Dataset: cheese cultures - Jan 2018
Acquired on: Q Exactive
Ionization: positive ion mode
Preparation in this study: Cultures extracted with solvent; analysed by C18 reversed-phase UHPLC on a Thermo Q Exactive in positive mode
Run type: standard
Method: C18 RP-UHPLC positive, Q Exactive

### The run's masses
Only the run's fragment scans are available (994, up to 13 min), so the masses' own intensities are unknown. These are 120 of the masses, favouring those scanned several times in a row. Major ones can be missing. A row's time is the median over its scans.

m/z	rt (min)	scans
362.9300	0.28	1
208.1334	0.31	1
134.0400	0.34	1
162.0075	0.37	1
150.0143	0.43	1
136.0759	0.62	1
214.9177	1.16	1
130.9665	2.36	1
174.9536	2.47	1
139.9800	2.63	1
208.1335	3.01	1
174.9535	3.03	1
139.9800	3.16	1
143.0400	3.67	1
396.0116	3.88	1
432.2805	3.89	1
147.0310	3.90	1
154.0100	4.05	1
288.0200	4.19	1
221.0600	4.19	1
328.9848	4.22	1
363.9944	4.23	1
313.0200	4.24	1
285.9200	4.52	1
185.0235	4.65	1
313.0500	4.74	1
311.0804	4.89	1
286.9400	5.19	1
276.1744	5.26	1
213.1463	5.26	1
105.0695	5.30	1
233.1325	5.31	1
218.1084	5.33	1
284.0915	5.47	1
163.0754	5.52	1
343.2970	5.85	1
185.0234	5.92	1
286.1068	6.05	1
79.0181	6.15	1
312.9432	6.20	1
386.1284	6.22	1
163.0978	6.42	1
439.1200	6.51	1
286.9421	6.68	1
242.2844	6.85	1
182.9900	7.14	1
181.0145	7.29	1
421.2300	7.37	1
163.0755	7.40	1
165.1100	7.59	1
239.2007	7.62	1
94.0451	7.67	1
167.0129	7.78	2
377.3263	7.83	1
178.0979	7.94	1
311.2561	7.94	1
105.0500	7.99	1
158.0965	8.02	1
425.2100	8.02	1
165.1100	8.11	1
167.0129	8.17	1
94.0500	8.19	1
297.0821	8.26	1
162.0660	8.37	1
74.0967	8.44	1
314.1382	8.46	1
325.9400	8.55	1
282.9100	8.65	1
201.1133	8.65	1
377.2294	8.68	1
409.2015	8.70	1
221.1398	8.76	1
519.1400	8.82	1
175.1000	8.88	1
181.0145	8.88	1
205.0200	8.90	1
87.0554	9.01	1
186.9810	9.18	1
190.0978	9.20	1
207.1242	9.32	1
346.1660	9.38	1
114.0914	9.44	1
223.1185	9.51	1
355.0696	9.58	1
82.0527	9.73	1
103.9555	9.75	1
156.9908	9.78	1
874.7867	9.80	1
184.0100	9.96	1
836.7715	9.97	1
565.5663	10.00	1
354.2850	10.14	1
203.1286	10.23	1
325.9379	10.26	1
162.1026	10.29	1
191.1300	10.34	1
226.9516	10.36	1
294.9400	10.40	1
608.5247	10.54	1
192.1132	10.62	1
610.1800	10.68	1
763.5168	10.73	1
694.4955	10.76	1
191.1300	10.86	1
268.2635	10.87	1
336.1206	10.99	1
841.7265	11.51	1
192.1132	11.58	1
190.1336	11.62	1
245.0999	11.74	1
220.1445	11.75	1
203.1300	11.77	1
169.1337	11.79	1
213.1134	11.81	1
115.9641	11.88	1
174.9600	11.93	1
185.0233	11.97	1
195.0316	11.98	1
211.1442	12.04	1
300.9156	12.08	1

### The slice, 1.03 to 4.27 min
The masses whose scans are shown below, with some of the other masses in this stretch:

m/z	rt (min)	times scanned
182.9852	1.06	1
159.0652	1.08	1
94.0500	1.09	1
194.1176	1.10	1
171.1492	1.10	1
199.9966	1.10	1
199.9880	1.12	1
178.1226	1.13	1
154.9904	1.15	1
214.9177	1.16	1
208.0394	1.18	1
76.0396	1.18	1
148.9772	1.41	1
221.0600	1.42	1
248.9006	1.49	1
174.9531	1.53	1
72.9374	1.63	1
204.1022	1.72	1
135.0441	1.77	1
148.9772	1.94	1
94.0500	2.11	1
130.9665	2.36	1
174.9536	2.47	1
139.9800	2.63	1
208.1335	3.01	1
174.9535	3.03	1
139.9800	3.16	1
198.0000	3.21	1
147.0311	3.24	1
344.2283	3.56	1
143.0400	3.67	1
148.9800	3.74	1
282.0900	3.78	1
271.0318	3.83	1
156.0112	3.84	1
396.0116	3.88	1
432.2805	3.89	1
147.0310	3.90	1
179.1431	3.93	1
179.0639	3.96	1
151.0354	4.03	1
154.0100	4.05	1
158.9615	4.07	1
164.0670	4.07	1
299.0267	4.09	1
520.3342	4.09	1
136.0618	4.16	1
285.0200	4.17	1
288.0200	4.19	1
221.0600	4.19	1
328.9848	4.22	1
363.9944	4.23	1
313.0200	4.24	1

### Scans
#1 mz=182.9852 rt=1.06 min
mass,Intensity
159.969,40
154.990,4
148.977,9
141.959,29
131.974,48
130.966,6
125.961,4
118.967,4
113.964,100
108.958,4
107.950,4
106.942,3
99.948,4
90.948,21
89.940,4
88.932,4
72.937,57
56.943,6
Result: Likely inorganic or metal-containing ion.

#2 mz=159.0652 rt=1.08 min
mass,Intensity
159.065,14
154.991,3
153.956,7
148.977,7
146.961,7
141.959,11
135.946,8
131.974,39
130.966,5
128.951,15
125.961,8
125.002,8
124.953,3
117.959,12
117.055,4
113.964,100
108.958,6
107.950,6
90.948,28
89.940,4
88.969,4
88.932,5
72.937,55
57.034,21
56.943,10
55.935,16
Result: Ion formula probably C7H11O4+. Possibly formed in the source. Much of the strong signal is not assigned to this ion.

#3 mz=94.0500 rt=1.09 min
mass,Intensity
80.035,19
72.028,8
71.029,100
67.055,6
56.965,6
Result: Ion formula probably C2H8NO3+. Another ion of the same compound would help confirm this. Much of the strong signal is not assigned to this ion.

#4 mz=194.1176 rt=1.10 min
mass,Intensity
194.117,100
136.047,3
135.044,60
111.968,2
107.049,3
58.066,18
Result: Likely formula C11H16NO2 ([M]+, ion C11H16NO2+).
Peak formulas, by exact mass:
- 58.066 = C3H8N+
- 107.049 = C7H7O+ loss of C4H9NO
- 135.044 = C8H7O2+ loss of C3H9N
- 194.117 = C11H16NO2+ (precursor)
Ranked candidates for C11H16NO2 [M]+:
- (4-carboxyphenyl)methyl-trimethylazanium, C[N+](C)(C)Cc1ccc(C(=O)O)cc1, p=0.57
- (3-carboxyphenyl)methyl-trimethylazanium, C[N+](C)(C)Cc1cccc(C(=O)O)c1, p=0.06
- something else, p=0.37

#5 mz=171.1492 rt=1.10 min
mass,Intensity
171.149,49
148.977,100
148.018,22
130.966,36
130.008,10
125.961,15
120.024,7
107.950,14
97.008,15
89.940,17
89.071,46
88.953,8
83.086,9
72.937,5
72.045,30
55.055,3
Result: Ion formula probably C9H19N2O+. Much of the strong signal is not assigned to this ion.

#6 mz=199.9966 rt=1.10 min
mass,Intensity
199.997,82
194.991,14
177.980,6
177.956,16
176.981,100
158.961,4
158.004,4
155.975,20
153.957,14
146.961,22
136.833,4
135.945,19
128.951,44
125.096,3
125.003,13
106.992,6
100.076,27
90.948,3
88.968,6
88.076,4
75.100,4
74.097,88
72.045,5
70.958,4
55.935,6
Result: Likely inorganic or metal-containing ion.

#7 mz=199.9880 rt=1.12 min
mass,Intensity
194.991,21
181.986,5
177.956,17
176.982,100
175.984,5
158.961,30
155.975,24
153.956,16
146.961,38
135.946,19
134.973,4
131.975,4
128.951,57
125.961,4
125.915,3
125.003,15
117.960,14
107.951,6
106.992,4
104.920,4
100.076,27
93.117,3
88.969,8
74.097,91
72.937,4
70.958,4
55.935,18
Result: Likely inorganic or metal-containing ion.

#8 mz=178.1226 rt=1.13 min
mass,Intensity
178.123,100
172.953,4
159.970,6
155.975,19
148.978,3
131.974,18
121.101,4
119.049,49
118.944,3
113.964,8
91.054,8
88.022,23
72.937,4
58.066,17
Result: The ion is C11H16NO+.

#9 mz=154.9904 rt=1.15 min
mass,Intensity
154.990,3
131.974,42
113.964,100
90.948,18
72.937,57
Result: Likely inorganic or metal-containing ion.

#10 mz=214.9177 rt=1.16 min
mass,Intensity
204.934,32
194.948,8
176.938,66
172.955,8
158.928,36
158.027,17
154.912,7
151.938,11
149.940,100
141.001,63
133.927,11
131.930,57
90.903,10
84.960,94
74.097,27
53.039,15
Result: Likely inorganic or metal-containing ion.

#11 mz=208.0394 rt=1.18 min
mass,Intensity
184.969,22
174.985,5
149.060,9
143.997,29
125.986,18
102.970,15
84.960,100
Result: Probably not a sample metabolite as such: calcium adduct ion, CaC7H10N3O2+.

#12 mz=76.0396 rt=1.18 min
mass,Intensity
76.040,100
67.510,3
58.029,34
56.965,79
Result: The ion is C2H6NO2+.

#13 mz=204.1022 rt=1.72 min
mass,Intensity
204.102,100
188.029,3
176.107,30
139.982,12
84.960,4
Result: Ion formula probably C12H14NO2+.
Peak formulas, by exact mass:
- 176.107 = C11H14NO+ loss of CO
- 204.102 = C12H14NO2+ (precursor)

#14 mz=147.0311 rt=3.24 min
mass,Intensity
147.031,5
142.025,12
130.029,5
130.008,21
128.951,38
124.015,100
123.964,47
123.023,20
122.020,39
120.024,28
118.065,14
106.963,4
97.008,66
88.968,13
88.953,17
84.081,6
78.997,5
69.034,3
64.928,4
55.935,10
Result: No confident match or formula.

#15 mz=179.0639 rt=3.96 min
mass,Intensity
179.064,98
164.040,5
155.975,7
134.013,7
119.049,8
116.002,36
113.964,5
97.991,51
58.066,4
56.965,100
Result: Ion formula probably C9H11N2S+. The call may need more than this one scan. Much of the strong signal is not assigned to this ion.

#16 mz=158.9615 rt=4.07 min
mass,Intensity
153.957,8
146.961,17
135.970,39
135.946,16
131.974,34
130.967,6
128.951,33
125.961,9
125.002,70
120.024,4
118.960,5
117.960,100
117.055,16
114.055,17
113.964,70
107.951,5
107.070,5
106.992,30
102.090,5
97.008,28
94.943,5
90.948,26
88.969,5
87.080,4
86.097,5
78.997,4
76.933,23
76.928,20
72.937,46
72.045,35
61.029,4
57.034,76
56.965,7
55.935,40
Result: Likely salt cluster ion.

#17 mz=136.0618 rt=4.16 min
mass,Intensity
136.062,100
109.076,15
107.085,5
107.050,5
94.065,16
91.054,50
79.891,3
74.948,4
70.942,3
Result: By mass alone: 107.050 C7H7O+, 94.065 C6H8N+, 91.054 C7H7+. Possible markers: 91.054 (benzyl or tropylium).

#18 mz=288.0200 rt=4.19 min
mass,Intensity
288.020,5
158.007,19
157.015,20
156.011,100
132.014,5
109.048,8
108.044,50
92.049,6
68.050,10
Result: [M+H]+ of C10H10ClN3O3S; best candidate, uncertain: Cc1onc(NS(=O)(=O)c2ccc(N)cc2)c1Cl.
Peak formulas, by exact mass:
- 68.050 = C4H6N+
- 92.049 = C6H6N+
- 108.044 = C6H6NO+
- 156.011 = C6H6NO2S+
- 288.020 = C10H11ClN3O3S+ (precursor)
Ranked candidates for C10H10ClN3O3S [M+H]+:
- Cc1onc(NS(=O)(=O)c2ccc(N)cc2)c1Cl, p=0.67
- something else, p=0.33

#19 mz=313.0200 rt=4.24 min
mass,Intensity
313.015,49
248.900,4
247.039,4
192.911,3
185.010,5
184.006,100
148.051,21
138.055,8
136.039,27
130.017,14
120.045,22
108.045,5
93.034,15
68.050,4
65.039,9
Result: By mass alone: 108.045 C6H6NO+, 93.034 C6H5O+, 65.039 C5H5+.

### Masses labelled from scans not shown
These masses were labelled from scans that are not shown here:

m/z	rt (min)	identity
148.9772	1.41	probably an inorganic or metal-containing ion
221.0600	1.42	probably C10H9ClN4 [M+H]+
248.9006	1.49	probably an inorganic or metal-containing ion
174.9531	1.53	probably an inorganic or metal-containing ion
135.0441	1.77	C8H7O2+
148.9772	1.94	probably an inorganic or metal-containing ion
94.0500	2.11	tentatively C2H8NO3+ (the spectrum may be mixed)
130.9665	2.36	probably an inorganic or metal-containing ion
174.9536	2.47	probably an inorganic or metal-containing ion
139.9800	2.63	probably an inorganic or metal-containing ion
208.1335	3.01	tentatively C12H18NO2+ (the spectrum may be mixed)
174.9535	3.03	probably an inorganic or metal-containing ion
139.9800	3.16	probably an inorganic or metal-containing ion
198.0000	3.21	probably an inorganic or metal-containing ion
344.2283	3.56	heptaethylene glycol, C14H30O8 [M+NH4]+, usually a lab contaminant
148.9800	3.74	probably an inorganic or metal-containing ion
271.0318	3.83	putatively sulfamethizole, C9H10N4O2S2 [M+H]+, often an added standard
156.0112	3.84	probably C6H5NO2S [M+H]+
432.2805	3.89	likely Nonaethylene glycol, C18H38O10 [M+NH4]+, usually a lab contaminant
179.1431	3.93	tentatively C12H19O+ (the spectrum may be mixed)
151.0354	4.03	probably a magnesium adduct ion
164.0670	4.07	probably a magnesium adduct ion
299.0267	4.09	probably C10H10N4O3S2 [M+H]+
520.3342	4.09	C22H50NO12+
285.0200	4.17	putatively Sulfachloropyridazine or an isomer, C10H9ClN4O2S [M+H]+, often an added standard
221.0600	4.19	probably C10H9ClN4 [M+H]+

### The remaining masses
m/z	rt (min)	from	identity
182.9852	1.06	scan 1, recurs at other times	probably an inorganic or metal-containing ion (perhaps background, or a peak's tail)
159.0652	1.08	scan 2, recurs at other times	tentatively C7H11O4+ (the spectrum may be mixed) (perhaps background, or a peak's tail)
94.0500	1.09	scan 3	tentatively C2H8NO3+ (the spectrum may be mixed)
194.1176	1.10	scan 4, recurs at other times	probably C11H16NO2 [M]+ (perhaps background, or a peak's tail)
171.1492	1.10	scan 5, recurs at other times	tentatively C9H19N2O+ (the spectrum may be mixed) (perhaps background, or a peak's tail)
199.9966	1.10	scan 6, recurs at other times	probably an inorganic or metal-containing ion (perhaps background, or a peak's tail)
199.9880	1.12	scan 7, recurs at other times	probably an inorganic or metal-containing ion (perhaps background, or a peak's tail)
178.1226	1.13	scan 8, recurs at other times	probably C11H16NO+ (perhaps background, or a peak's tail)
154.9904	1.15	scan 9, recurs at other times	probably an inorganic or metal-containing ion (perhaps background, or a peak's tail)
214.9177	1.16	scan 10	probably an inorganic or metal-containing ion
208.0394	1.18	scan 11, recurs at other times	probably a calcium adduct ion (perhaps background, or a peak's tail)
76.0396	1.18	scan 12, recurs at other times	probably C2H6NO2+ (perhaps background, or a peak's tail)
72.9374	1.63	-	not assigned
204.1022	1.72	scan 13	tentatively C12H14NO2+
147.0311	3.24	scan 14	not assigned
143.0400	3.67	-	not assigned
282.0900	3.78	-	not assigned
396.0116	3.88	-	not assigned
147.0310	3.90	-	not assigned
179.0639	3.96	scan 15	tentatively C9H11N2S+ (the spectrum may be mixed)
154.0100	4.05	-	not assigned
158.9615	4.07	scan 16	probably a salt cluster ion
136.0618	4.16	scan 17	not assigned
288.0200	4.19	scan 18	tentatively Cc1onc(NS(=O)(=O)c2ccc(N)cc2)c1Cl, C10H10ClN3O3S [M+H]+, often an added standard
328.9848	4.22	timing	probably [M+2Na-H]+ of the molecule that gives 285.0200 (putatively Sulfachloropyridazine or an isomer), often an added standard
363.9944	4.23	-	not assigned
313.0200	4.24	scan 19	not assigned

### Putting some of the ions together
- At 4.17 min, 2 masses probably come from one molecule, putatively Sulfachloropyridazine or an isomer (C10H9ClN4O2S), often an added standard: 285.0200 [M+H]+ and 328.9848 [M+2Na-H]+.